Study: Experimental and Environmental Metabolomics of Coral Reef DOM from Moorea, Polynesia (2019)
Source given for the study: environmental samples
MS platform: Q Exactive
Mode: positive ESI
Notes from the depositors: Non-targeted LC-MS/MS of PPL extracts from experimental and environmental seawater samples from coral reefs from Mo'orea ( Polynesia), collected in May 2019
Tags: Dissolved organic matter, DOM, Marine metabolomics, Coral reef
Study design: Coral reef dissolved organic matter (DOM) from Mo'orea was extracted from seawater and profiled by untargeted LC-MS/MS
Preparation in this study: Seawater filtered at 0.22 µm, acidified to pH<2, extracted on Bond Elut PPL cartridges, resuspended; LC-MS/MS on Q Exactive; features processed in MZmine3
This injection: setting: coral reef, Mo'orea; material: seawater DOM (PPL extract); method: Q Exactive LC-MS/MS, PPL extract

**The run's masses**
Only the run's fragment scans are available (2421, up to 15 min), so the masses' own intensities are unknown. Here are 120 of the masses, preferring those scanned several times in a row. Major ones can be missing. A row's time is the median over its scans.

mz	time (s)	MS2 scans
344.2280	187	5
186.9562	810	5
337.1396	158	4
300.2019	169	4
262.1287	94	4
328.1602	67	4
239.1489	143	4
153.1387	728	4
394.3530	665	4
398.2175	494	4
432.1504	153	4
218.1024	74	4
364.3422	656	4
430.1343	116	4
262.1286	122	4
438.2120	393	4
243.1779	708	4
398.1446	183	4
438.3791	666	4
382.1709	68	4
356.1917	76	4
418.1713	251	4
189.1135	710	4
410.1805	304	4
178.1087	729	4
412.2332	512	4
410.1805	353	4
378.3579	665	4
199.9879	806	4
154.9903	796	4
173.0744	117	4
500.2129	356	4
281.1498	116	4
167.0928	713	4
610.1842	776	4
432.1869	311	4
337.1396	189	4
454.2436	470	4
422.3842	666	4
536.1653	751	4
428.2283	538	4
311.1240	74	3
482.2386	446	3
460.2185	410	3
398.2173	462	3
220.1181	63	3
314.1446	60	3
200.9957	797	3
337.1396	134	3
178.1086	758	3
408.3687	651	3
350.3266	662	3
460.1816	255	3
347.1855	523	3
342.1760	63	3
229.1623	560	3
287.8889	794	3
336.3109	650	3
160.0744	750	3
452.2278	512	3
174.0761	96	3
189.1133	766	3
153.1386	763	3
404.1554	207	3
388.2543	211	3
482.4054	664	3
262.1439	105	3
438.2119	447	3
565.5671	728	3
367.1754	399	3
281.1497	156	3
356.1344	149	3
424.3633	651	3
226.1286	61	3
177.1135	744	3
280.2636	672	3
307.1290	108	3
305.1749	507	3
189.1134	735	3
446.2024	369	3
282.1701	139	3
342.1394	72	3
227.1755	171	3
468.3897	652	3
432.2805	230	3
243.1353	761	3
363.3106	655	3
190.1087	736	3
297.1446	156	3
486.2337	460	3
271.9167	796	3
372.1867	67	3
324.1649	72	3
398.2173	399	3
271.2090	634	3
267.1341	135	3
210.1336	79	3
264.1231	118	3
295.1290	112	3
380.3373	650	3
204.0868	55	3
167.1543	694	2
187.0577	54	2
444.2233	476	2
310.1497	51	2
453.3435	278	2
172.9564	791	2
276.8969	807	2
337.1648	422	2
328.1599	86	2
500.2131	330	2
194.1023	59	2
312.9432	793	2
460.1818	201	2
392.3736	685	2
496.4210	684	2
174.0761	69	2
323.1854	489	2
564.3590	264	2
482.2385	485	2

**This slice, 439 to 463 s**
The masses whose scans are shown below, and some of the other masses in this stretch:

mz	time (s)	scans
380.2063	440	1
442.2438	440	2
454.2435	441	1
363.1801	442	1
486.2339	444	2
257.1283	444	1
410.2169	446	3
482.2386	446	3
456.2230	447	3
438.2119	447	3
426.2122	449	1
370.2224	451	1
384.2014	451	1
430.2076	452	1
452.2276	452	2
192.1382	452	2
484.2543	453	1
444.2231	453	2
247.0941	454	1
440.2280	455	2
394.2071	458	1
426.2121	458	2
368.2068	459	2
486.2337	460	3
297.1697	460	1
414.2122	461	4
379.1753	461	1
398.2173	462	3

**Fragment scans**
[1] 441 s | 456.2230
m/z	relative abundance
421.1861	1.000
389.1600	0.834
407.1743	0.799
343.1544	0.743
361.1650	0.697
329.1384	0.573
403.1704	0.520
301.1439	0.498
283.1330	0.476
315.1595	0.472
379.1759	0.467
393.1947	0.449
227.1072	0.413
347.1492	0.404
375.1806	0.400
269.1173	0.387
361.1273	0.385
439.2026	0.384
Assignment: Likely formula C22H30O9 ([M+NH4]+, ion C22H34NO9+). (p = 0.98).
Annotated peaks:
  227.1072: C15H15O2+
  315.1595: C19H23O4+
  329.1384: C19H21O5+
  343.1544: C20H23O5+
  347.1492: C19H23O6+
  361.1650: C20H25O6+
  375.1806: C21H27O6+
  379.1759: C20H27O7+ (loss of C2H7NO2)
  389.1600: C21H25O7+
  421.1861: C22H29O8+ (loss of H2O + NH3)

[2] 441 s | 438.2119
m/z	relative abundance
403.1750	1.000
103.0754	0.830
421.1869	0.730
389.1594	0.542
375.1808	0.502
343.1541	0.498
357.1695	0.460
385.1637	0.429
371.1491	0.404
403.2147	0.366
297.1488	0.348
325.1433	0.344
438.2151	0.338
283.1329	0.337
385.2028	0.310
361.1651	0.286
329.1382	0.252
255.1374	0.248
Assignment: Likely formula C22H28O8 ([M+NH4]+, ion C22H32NO8+). (p = 0.95).
Annotated peaks:
  103.0754: C5H11O2+
  255.1374: C17H19O2+
  297.1488: C19H21O3+
  325.1433: C20H21O4+
  329.1382: C19H21O5+
  343.1541: C20H23O5+
  357.1695: C21H25O5+
  361.1651: C20H25O6+ (loss of C2H7NO2)
  371.1491: C21H23O6+
  375.1808: C21H27O6+ (loss of CH5NO2)
  385.1637: C22H25O6+ (loss of 2 H2O + NH3)
  389.1594: C21H25O7+
  403.1750: C22H27O7+ (loss of H2O + NH3)
  421.1869: C22H29O8+ (loss of NH3)
  438.2151: precursor

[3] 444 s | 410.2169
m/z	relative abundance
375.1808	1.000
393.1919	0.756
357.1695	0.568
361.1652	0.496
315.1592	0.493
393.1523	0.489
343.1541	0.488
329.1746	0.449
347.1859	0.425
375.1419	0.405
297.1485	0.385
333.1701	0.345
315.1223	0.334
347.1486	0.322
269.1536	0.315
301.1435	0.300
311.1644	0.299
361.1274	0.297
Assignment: Likely formula C21H28O7 ([M+NH4]+, ion C21H32NO7+). (p = 0.95).
Annotated peaks:
  269.1536: C18H21O2+
  297.1485: C19H21O3+
  301.1435: C18H21O4+
  311.1644: C20H23O3+
  315.1223: C18H19O5+
  315.1592: C19H23O4+
  329.1746: C20H25O4+
  333.1701: C19H25O5+ (loss of C2H7NO2)
  343.1541: C20H23O5+
  347.1486: C19H23O6+
  347.1859: C20H27O5+ (loss of CH5NO2)
  357.1695: C21H25O5+ (loss of 2 H2O + NH3)
  361.1652: C20H25O6+
  375.1808: C21H27O6+ (loss of H2O + NH3)
  393.1919: C21H29O7+ (loss of NH3)

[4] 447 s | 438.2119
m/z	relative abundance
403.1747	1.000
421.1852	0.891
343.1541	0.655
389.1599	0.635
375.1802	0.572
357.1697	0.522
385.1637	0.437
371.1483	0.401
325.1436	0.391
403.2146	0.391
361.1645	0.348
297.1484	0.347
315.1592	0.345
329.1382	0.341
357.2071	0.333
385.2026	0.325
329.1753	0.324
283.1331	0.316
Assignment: Likely formula C22H28O8 ([M+NH4]+, ion C22H32NO8+). (p = 0.96). Class: Prenol lipids.
Annotated peaks:
  297.1484: C19H21O3+
  315.1592: C19H23O4+
  325.1436: C20H21O4+
  329.1382: C19H21O5+
  329.1753: C20H25O4+
  343.1541: C20H23O5+
  357.1697: C21H25O5+
  361.1645: C20H25O6+ (loss of C2H7NO2)
  371.1483: C21H23O6+
  375.1802: C21H27O6+ (loss of CH5NO2)
  385.1637: C22H25O6+ (loss of 2 H2O + NH3)
  389.1599: C21H25O7+
  403.1747: C22H27O7+ (loss of H2O + NH3)
  421.1852: C22H29O8+ (loss of NH3)

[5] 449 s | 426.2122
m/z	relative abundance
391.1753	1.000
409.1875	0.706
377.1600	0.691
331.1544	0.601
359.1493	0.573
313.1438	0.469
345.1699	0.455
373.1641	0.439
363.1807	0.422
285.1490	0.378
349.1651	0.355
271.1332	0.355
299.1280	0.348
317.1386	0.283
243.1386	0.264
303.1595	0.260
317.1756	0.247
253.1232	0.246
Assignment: Likely formula C21H28O8 ([M+NH4]+, ion C21H32NO8+). (p = 0.96).
Annotated peaks:
  243.1386: C16H19O2+
  285.1490: C18H21O3+
  299.1280: C18H19O4+
  303.1595: C18H23O4+
  313.1438: C19H21O4+
  317.1386: C18H21O5+
  317.1756: C19H25O4+
  331.1544: C19H23O5+
  345.1699: C20H25O5+
  349.1651: C19H25O6+ (loss of C2H7NO2)
  359.1493: C20H23O6+
  363.1807: C20H27O6+ (loss of CH5NO2)
  373.1641: C21H25O6+ (loss of 2 H2O + NH3)
  377.1600: C20H25O7+
  391.1753: C21H27O7+ (loss of H2O + NH3)

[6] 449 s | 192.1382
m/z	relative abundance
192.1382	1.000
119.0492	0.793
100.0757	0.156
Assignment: DEET, CCN(CC)C(=O)c1cccc(C)c1; C12H17NO, [M+H]+. No standard was run. (p = 0.94). Class: Benzene and substituted derivatives.
Annotated peaks:
  100.0757: C5H10NO+ (piece *C(=O)N(CC)CC)
  119.0492: C8H7O+ (piece *C(=O)c1cccc(C)c1)
  192.1382: precursor
Candidates for C12H17NO [M+H]+, with the chance of each:
  DEET, CCN(CC)C(=O)c1cccc(C)c1 94%
  other 6%

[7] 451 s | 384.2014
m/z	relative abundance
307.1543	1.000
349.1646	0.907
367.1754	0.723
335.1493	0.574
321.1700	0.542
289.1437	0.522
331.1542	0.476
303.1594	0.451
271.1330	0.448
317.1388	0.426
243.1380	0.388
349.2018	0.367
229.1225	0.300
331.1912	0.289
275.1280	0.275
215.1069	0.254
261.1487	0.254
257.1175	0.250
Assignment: Likely formula C19H26O7 ([M+NH4]+, ion C19H30NO7+). (p = 0.95).
Annotated peaks:
  243.1380: C16H19O2+
  257.1175: C16H17O3+
  261.1487: C16H21O3+
  271.1330: C17H19O3+
  275.1280: C16H19O4+
  289.1437: C17H21O4+
  303.1594: C18H23O4+
  307.1543: C17H23O5+ (loss of C2H7NO2)
  317.1388: C18H21O5+
  321.1700: C18H25O5+ (loss of CH5NO2)
  331.1542: C19H23O5+ (loss of 2 H2O + NH3)
  335.1493: C18H23O6+
  349.1646: C19H25O6+ (loss of H2O + NH3)
  367.1754: C19H27O7+ (loss of NH3)

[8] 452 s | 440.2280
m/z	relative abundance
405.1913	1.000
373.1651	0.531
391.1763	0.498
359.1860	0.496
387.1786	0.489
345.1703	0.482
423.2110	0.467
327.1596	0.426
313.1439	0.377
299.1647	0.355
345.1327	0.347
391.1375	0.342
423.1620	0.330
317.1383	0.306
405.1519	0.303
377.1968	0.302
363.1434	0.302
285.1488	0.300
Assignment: Likely formula C22H30O8 ([M+NH4]+, ion C22H34NO8+). (p = 0.97).
Annotated peaks:
  299.1647: C19H23O3+
  313.1439: C19H21O4+
  327.1596: C20H23O4+
  345.1327: C19H21O6+
  345.1703: C20H25O5+
  359.1860: C21H27O5+
  363.1434: C19H23O7+
  373.1651: C21H25O6+
  377.1968: C21H29O6+ (loss of CH5NO2)
  391.1763: C21H27O7+
  405.1913: C22H29O7+ (loss of H2O + NH3)

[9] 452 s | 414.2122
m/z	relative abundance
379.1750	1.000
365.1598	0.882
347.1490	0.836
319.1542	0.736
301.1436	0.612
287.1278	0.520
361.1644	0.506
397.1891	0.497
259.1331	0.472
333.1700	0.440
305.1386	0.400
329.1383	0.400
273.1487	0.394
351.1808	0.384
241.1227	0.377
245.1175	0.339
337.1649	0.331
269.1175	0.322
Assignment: Likely formula C20H28O8 ([M+NH4]+, ion C20H32NO8+). (p = 0.98).
Annotated peaks:
  269.1175: C17H17O3+
  273.1487: C17H21O3+
  287.1278: C17H19O4+
  301.1436: C18H21O4+
  305.1386: C17H21O5+
  319.1542: C18H23O5+
  329.1383: C19H21O5+
  333.1700: C19H25O5+
  337.1649: C18H25O6+ (loss of C2H7NO2)
  347.1490: C19H23O6+
  351.1808: C19H27O6+ (loss of CH5NO2)
  361.1644: C20H25O6+ (loss of 2 H2O + NH3)
  365.1598: C19H25O7+
  379.1750: C20H27O7+ (loss of H2O + NH3)

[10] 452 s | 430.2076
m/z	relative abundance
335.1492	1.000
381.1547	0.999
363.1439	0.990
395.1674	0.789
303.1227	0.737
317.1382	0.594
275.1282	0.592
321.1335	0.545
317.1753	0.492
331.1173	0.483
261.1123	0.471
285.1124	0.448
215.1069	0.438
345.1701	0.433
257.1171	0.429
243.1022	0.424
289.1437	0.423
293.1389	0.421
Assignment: Likely formula C20H28O9 ([M+NH4]+, ion C20H32NO9+). (p = 0.98).
Annotated peaks:
  215.1069: C14H15O2+
  285.1124: C17H17O4+
  289.1437: C17H21O4+
  293.1389: C16H21O5+
  303.1227: C17H19O5+
  317.1382: C18H21O5+
  317.1753: C19H25O4+
  321.1335: C17H21O6+
  331.1173: C18H19O6+
  335.1492: C18H23O6+
  363.1439: C19H23O7+
  381.1547: C19H25O8+

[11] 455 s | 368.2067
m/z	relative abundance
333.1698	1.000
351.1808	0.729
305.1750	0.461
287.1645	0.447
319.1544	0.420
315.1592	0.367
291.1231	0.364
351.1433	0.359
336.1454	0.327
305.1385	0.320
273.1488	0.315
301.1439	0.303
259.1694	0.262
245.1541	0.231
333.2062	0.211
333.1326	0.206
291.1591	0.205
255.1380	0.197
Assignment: Likely formula C19H26O6 ([M+NH4]+, ion C19H30NO6+). (p = 0.94).
Annotated peaks:
  245.1541: C16H21O2+
  255.1380: C17H19O2+
  259.1694: C17H23O2+
  273.1488: C17H21O3+
  287.1645: C18H23O3+
  291.1231: C16H19O5+
  291.1591: C17H23O4+ (loss of C2H7NO2)
  301.1439: C18H21O4+
  305.1385: C17H21O5+
  305.1750: C18H25O4+ (loss of CH5NO2)
  315.1592: C19H23O4+ (loss of 2 H2O + NH3)
  319.1544: C18H23O5+
  333.1698: C19H25O5+ (loss of H2O + NH3)
  351.1808: C19H27O6+ (loss of NH3)

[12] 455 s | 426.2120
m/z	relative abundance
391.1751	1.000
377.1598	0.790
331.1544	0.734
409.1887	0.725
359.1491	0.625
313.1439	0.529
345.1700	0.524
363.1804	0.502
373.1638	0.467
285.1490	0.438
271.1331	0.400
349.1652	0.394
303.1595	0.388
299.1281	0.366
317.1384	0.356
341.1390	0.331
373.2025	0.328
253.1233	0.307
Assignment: Likely formula C21H28O8 ([M+NH4]+, ion C21H32NO8+). (p = 0.95).
Annotated peaks:
  285.1490: C18H21O3+
  299.1281: C18H19O4+
  303.1595: C18H23O4+
  313.1439: C19H21O4+
  317.1384: C18H21O5+
  331.1544: C19H23O5+
  341.1390: C20H21O5+
  345.1700: C20H25O5+
  349.1652: C19H25O6+ (loss of C2H7NO2)
  359.1491: C20H23O6+
  363.1804: C20H27O6+ (loss of CH5NO2)
  373.1638: C21H25O6+ (loss of 2 H2O + NH3)
  377.1598: C20H25O7+
  391.1751: C21H27O7+ (loss of H2O + NH3)

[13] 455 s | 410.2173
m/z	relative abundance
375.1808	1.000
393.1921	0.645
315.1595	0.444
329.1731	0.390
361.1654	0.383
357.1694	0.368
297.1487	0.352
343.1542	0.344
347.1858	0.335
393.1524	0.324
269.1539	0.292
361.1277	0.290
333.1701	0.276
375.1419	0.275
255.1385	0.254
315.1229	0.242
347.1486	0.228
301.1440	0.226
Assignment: Likely formula C21H28O7 ([M+NH4]+, ion C21H32NO7+). (p = 0.96).
Annotated peaks:
  269.1539: C18H21O2+
  297.1487: C19H21O3+
  301.1440: C18H21O4+
  315.1229: C18H19O5+
  315.1595: C19H23O4+
  333.1701: C19H25O5+ (loss of C2H7NO2)
  343.1542: C20H23O5+
  347.1486: C19H23O6+
  347.1858: C20H27O5+ (loss of CH5NO2)
  357.1694: C21H25O5+ (loss of 2 H2O + NH3)
  361.1654: C20H25O6+
  375.1808: C21H27O6+ (loss of H2O + NH3)
  393.1921: C21H29O7+ (loss of NH3)

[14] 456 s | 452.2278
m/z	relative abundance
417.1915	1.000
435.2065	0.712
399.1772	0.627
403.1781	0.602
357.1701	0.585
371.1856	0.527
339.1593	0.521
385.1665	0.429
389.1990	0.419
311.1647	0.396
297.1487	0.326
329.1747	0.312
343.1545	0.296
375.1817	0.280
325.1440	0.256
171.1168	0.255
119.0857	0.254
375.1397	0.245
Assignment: Likely formula C23H30O8 ([M+NH4]+, ion C23H34NO8+). (p = 0.97).
Annotated peaks:
  119.0857: C9H11+
  171.1168: C13H15+
  311.1647: C20H23O3+
  325.1440: C20H21O4+
  329.1747: C20H25O4+
  339.1593: C21H23O4+
  343.1545: C20H23O5+
  357.1701: C21H25O5+
  371.1856: C22H27O5+
  417.1915: C23H29O7+ (loss of H2O + NH3)

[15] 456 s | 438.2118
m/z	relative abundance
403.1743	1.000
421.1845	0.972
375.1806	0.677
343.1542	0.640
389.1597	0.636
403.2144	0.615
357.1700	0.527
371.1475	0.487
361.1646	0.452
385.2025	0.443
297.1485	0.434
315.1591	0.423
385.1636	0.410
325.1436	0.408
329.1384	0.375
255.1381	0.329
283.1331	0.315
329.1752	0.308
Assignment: Likely formula C22H28O8 ([M+NH4]+, ion C22H32NO8+). (p = 0.97). Class: Prenol lipids.
Annotated peaks:
  255.1381: C17H19O2+
  297.1485: C19H21O3+
  315.1591: C19H23O4+
  325.1436: C20H21O4+
  329.1384: C19H21O5+
  329.1752: C20H25O4+
  343.1542: C20H23O5+
  357.1700: C21H25O5+
  361.1646: C20H25O6+ (loss of C2H7NO2)
  375.1806: C21H27O6+ (loss of CH5NO2)
  389.1597: C21H25O7+
  403.1743: C22H27O7+ (loss of H2O + NH3)

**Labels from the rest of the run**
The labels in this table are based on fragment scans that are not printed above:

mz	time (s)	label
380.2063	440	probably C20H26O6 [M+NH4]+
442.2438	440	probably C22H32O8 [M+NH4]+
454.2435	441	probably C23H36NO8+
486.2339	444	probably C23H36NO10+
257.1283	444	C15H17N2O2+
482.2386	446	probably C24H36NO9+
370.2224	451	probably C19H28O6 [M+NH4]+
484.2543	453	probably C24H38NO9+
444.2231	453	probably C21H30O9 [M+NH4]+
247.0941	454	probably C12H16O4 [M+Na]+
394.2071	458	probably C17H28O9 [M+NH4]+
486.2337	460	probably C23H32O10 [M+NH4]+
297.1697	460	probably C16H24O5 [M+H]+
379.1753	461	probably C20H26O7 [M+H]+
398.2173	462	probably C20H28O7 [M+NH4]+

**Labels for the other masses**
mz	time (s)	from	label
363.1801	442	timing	probably [M+H]+ of the molecule that gives 380.2063 (C20H26O6)
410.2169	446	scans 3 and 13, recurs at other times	probably C21H28O7 [M+NH4]+ (perhaps background, or a peak's tail)
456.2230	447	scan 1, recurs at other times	probably C22H30O9 [M+NH4]+ (perhaps background, or a peak's tail)
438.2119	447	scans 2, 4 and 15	probably C22H28O8 [M+NH4]+
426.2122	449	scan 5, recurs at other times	probably C21H28O8 [M+NH4]+ (perhaps background, or a peak's tail)
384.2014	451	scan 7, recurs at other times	probably C19H26O7 [M+NH4]+ (perhaps background, or a peak's tail)
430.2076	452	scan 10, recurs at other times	probably C20H28O9 [M+NH4]+ (perhaps background, or a peak's tail)
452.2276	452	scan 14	probably C23H30O8 [M+NH4]+
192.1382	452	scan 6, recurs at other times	DEET, C12H17NO [M+H]+ (perhaps background, or a peak's tail)
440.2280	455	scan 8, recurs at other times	probably C22H30O8 [M+NH4]+ (perhaps background, or a peak's tail)
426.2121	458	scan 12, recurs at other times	probably C21H28O8 [M+NH4]+ (perhaps background, or a peak's tail)
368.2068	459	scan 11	probably C19H26O6 [M+NH4]+
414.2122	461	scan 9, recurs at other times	probably C20H28O8 [M+NH4]+ (perhaps background, or a peak's tail)

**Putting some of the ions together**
- At 440 s, 2 masses probably come from one molecule, C20H26O6: 380.2063 [M+NH4]+ and 363.1801 [M+H]+.